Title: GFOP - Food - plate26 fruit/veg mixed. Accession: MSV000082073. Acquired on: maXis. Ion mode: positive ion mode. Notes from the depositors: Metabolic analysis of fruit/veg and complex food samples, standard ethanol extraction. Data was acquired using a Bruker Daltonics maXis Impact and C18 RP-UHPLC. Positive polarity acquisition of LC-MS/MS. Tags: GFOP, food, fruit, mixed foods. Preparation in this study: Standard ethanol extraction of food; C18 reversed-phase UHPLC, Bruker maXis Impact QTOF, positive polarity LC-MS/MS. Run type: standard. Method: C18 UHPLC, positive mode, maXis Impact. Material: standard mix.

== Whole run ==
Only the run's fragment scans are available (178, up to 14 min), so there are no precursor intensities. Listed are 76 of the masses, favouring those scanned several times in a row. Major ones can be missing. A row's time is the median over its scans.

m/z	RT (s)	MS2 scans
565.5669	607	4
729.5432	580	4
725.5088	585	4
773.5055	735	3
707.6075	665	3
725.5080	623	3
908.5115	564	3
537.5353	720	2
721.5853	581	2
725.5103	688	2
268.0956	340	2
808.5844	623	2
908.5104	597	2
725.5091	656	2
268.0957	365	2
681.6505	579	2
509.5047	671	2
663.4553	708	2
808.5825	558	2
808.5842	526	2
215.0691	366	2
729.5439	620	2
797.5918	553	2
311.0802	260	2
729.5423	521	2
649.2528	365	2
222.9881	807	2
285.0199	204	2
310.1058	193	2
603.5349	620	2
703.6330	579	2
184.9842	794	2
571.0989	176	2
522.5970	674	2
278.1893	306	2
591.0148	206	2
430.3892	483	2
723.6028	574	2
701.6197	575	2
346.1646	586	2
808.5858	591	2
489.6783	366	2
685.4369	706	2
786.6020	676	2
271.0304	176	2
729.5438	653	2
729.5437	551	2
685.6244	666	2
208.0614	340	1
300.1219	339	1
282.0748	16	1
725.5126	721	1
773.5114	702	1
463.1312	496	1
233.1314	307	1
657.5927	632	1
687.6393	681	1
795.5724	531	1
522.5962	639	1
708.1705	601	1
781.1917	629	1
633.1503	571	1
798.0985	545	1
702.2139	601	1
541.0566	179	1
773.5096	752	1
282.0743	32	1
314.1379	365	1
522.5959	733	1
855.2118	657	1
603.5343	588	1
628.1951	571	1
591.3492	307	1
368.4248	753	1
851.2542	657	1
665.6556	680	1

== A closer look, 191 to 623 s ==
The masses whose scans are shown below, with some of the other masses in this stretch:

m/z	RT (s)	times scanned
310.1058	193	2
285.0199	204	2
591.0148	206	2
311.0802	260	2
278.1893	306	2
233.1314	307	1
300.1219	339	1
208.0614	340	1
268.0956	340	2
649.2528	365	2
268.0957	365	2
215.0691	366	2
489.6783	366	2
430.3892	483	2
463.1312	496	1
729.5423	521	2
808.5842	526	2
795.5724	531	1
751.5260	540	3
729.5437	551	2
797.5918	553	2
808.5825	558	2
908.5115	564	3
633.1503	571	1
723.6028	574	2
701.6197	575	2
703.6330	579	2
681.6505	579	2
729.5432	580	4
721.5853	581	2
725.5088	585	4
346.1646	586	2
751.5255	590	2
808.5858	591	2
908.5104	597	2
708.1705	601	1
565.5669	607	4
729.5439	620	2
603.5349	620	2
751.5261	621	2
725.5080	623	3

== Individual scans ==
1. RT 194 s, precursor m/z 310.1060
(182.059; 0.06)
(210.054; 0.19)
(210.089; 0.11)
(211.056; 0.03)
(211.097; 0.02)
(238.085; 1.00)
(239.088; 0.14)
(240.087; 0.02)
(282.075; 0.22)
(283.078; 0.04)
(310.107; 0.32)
Tentative composition C18H16NO4+.

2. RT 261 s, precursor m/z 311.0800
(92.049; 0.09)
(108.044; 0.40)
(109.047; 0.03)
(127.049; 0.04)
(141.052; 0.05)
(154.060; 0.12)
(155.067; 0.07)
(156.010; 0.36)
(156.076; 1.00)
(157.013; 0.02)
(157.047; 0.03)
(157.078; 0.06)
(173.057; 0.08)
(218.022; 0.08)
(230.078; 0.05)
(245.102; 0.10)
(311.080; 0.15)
Likely Sulfadimethoxine, COc1cc(NS(=O)(=O)c2ccc(N)cc2)nc(OC)n1 (C12H14N4O4S, [M+H]+). Class: Benzene and substituted derivatives.
Ranked candidates for C12H14N4O4S [M+H]+:
- Sulfadimethoxine, COc1cc(NS(=O)(=O)c2ccc(N)cc2)nc(OC)n1 (0.79)
- sulphamoprine, COc1cc(OC)nc(NS(=O)(=O)c2ccc(N)cc2)n1 (0.09)
- Sulfadoxine, COc1ncnc(NS(=O)(=O)c2ccc(N)cc2)c1OC (0.05)
- other (0.07)

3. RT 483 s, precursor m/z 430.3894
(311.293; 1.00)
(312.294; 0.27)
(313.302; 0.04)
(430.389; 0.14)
[M]+ of C25H52NO4; a weak lead is bis(2-hydroxyethyl)-methyl-(2-octadecanoyloxyethyl)azanium, CCCCCCCCCCCCCCCCCC(=O)OCC[N+](C)(CCO)CCO or something close to it.

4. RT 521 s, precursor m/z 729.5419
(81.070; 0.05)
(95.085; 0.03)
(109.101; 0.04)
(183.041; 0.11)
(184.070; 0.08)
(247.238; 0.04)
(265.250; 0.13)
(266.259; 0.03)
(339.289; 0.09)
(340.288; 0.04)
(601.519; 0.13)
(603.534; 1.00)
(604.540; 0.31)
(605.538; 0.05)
C41H78O8P+; most likely C41H77O8P as [M+H]+. No structure assigned. Class: Glycerophospholipids.

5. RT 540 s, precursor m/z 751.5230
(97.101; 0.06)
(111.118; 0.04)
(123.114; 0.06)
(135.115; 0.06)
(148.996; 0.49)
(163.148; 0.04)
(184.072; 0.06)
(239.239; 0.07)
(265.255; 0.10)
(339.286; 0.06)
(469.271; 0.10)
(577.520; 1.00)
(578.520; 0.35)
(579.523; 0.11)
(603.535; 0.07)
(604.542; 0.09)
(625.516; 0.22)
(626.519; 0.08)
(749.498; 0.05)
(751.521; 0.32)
[M+Na]+ of C41H77O8P; a weak lead is CCCCCCCCC=CCCCCCCCC(=O)OCC(COP(=O)(O)OCC)OC(=O)CCCCCCCC=CCCCCCCCC or something close to it.

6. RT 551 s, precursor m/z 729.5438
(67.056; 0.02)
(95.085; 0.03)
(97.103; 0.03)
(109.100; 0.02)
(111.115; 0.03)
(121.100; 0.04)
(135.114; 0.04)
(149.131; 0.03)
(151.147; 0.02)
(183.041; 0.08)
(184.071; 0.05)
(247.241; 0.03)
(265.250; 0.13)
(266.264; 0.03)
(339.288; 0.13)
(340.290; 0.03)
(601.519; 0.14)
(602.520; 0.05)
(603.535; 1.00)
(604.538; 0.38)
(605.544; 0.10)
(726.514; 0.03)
C41H78O8P+; most likely C41H77O8P as [M+H]+. No structure assigned. Class: Glycerophospholipids.

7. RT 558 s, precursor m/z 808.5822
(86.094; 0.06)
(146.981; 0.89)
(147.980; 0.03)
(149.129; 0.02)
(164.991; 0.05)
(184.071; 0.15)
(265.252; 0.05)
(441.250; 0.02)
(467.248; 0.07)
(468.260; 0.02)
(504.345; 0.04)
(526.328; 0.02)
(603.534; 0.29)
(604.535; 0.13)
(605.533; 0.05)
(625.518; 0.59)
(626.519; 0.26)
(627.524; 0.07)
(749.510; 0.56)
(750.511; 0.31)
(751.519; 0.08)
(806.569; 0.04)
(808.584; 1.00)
C44H84NNaO8P+; most likely C44H84NO8P as [M+Na]+. No structure assigned. Class: Glycerophospholipids.

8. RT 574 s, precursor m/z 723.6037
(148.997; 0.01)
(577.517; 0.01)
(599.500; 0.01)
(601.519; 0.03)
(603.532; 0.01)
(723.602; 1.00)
Tentative composition C44H80N2NaO4+. Another ion of the same compound would help confirm this.

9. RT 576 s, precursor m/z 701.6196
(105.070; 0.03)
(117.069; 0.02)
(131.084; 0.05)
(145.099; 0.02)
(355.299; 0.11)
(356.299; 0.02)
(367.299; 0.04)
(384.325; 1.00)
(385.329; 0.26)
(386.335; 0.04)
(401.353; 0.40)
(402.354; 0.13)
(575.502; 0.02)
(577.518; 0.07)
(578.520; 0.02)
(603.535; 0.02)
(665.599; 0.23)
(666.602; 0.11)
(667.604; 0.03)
Tentative composition C44H81N2O4+. Class: Fatty Acyls.
Ranked candidates for C44H80N2O4 [M+H]+:
- CCCCCCC(O)CCCCCCCCCCC(=O)NCc1cccc(CNC(=O)CCCCCCCCCCC(O)CCCCCC)c1 (0.28)
- CCCCCCC(O)CCCCCCCCCCC(=O)NCc1ccc(CNC(=O)CCCCCCCCCCC(O)CCCCCC)cc1 (0.17)
- CCCCCCCC(O)CCCCCCCCCC(=O)NCc1cccc(CNC(=O)CCCCCCCCCC(O)CCCCCCC)c1 (0.03)
- other (0.52)

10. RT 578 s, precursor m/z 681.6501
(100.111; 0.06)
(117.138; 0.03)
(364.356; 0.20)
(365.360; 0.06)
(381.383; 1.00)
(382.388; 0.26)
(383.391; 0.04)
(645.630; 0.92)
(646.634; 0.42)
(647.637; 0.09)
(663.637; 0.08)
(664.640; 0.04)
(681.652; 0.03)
[M+H]+ of C42H84N2O4; a weak lead is CCCCCCC(O)CCCCCCCCCCC(=O)NCCCCCCNC(=O)CCCCCCCCCCC(O)CCCCCC or something close to it. Class: Fatty Acyls.

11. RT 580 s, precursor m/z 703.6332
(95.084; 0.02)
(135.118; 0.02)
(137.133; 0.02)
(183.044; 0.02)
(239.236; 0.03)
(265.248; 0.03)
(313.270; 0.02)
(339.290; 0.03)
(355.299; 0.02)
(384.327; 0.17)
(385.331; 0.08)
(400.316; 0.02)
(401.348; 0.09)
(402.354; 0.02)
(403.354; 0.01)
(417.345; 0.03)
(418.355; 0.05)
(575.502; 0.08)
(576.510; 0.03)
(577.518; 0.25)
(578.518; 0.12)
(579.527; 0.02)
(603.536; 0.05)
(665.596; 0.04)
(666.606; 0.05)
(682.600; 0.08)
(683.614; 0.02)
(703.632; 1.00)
Elutes with scan 10, and the two masses fit one molecule, C42H84N2O4, as [M+H]+ there and [M+Na]+ here. Without that clue: [M+H]+ of C44H82N2O4; a weak lead is CCCCCCCCC=CCCCCCCCC(=O)OCC(CN1CCN(C)CC1)OC(=O)CCCCCCCC=CCCCCCCCC or something close to it. This scan alone may not settle the call.

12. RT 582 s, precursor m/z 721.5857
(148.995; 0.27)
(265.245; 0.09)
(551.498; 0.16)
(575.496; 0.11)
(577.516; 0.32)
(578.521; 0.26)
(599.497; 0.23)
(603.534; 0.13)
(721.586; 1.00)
C39H82N2O7P+; most likely C39H81N2O7P as [M+H]+. No structure assigned. This scan alone may not settle the call.

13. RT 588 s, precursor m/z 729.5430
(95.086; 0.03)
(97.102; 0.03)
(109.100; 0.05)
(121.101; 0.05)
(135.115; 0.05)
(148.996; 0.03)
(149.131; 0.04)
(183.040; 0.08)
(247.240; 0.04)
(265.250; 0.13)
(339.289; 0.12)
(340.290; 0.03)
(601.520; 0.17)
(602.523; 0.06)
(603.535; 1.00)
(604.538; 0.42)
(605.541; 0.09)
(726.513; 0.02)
[M+H]+ of C41H77O8P; a weak lead is CCCCCC=CCC=CCCCCCCCC(=O)OC(COC(=O)CCCCCCCCCCCCCCCCC)COP(=O)(O)OCC or something close to it.

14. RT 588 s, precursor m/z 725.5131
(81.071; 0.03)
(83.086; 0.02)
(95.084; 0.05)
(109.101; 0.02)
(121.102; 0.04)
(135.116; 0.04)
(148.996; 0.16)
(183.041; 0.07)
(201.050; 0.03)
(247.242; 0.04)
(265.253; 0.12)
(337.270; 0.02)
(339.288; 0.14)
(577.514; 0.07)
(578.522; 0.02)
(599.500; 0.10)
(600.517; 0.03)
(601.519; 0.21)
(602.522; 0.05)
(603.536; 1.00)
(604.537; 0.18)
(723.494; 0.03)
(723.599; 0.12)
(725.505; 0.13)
C41H74O8P+; most likely C41H73O8P as [M+H]+. No structure assigned. This scan alone may not settle the call.

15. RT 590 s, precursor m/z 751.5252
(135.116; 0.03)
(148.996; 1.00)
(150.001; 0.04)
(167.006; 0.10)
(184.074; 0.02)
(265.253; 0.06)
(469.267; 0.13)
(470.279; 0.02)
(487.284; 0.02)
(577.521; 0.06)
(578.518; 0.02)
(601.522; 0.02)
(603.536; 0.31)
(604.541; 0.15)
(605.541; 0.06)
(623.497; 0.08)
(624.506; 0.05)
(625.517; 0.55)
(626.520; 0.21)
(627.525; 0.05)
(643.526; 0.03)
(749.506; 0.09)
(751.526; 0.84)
C41H77NaO8P+; most likely C41H77O8P as [M+Na]+. No structure assigned. Class: Glycerophospholipids.

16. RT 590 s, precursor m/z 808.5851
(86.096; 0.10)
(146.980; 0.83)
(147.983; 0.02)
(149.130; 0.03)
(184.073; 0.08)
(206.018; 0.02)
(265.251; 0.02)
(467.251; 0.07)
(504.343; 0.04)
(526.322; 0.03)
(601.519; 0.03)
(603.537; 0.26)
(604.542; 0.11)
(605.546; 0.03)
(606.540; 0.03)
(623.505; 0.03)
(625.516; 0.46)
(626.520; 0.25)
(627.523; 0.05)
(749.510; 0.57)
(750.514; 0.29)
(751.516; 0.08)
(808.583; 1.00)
C44H84NNaO8P+; most likely C44H84NO8P as [M+Na]+. No structure assigned. Class: Glycerophospholipids.

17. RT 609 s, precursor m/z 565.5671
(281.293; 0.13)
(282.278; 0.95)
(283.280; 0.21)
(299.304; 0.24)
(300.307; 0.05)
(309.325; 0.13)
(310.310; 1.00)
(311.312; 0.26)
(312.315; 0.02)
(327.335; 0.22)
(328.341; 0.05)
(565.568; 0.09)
[M+H]+ of C36H72N2O2; a weak lead is N-[2-(hexadecanoylamino)ethyl]octadecanamide, CCCCCCCCCCCCCCCCCC(=O)NCCNC(=O)CCCCCCCCCCCCCCC or something close to it. Class: Fatty Acyls.
Ranked candidates for C36H72N2O2 [M+H]+:
- N-[2-(hexadecanoylamino)ethyl]octadecanamide, CCCCCCCCCCCCCCCCCC(=O)NCCNC(=O)CCCCCCCCCCCCCCC (0.43)
- other (0.57)

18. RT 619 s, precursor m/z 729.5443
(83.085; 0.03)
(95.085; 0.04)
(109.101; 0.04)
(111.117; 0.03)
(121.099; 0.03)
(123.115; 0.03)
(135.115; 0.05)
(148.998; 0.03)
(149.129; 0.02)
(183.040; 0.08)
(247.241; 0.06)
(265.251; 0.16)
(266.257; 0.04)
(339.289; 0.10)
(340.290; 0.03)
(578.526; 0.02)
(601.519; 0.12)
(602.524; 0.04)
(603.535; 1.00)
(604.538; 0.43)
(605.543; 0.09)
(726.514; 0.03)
[M+H]+ of C41H77O8P; a weak lead is CCCCCC=CCC=CCCCCCCCC(=O)OC(COC(=O)CCCCCCCCCCCCCCCCC)COP(=O)(O)OCC or something close to it.

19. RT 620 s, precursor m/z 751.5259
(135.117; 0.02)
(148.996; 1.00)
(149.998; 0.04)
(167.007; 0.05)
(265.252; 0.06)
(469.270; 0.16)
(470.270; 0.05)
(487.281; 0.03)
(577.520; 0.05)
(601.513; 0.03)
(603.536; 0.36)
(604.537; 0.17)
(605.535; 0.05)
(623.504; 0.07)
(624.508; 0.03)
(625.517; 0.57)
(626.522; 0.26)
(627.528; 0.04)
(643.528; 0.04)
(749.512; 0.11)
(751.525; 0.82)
C41H77NaO8P+; most likely C41H77O8P as [M+Na]+. No structure assigned. Class: Glycerophospholipids.

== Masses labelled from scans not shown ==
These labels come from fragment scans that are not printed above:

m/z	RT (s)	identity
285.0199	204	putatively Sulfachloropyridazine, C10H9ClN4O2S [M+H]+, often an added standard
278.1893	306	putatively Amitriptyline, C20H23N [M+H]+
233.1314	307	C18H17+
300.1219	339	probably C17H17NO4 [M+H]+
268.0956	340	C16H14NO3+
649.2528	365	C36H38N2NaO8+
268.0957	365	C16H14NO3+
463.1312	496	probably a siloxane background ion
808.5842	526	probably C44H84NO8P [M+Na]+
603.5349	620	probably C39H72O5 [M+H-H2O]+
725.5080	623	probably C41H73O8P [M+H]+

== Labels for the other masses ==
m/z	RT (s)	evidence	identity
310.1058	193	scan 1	tentatively C18H16NO4+
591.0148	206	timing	probably [2M+Na]+ of the molecule that gives 285.0199 (putatively Sulfachloropyridazine), often an added standard
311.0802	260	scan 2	likely Sulfadimethoxine, C12H14N4O4S [M+H]+, often an added standard
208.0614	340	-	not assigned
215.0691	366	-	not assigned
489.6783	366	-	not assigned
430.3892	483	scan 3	tentatively bis(2-hydroxyethyl)-methyl-(2-octadecanoyloxyethyl)azanium or an isomer, C25H52NO4 [M]+, usually a lab contaminant
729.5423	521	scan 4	probably C41H77O8P [M+H]+
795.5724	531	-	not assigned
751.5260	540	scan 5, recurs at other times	tentatively CCCCCCCCC=CCCCCCCCC(=O)OCC(COP(=O)(O)OCC)OC(=O)CCCCCCCC=CCCCCCCCC or an isomer, C41H77O8P [M+Na]+ (perhaps background, or a peak's tail)
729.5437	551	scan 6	probably C41H77O8P [M+H]+
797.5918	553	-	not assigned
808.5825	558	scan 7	probably C44H84NO8P [M+Na]+
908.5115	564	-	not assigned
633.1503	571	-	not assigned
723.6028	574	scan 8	tentatively C44H80N2NaO4+
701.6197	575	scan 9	tentatively C44H81N2O4+
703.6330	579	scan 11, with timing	tentatively CCCCCCCCC=CCCCCCCCC(=O)OCC(CN1CCN(C)CC1)OC(=O)CCCCCCCC=CCCCCCCCC or an isomer, C44H82N2O4 [M+H]+, though it may just be [M+Na]+ of the molecule that gives 681.6505 (C42H84N2O4), usually a lab contaminant
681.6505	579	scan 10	tentatively CCCCCCC(O)CCCCCCCCCCC(=O)NCCCCCCNC(=O)CCCCCCCCCCC(O)CCCCCC or an isomer, C42H84N2O4 [M+H]+, usually a lab contaminant
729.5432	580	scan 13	tentatively CCCCCC=CCC=CCCCCCCCC(=O)OC(COC(=O)CCCCCCCCCCCCCCCCC)COP(=O)(O)OCC or an isomer, C41H77O8P [M+H]+
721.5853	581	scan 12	probably C39H81N2O7P [M+H]+
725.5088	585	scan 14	probably C41H73O8P [M+H]+
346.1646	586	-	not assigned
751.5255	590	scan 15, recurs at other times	probably C41H77O8P [M+Na]+ (perhaps background, or a peak's tail)
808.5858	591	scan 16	probably C44H84NO8P [M+Na]+
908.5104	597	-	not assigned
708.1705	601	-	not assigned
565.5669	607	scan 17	tentatively N-[2-(hexadecanoylamino)ethyl]octadecanamide or an isomer, C36H72N2O2 [M+H]+, usually a lab contaminant
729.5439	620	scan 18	tentatively CCCCCC=CCC=CCCCCCCCC(=O)OC(COC(=O)CCCCCCCCCCCCCCCCC)COP(=O)(O)OCC or an isomer, C41H77O8P [M+H]+
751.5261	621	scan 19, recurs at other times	probably C41H77O8P [M+Na]+ (perhaps background, or a peak's tail)

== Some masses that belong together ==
- At 204 s, 2 masses probably come from one molecule, putatively Sulfachloropyridazine (C10H9ClN4O2S), often an added standard: 285.0199 [M+H]+ and 591.0148 [2M+Na]+.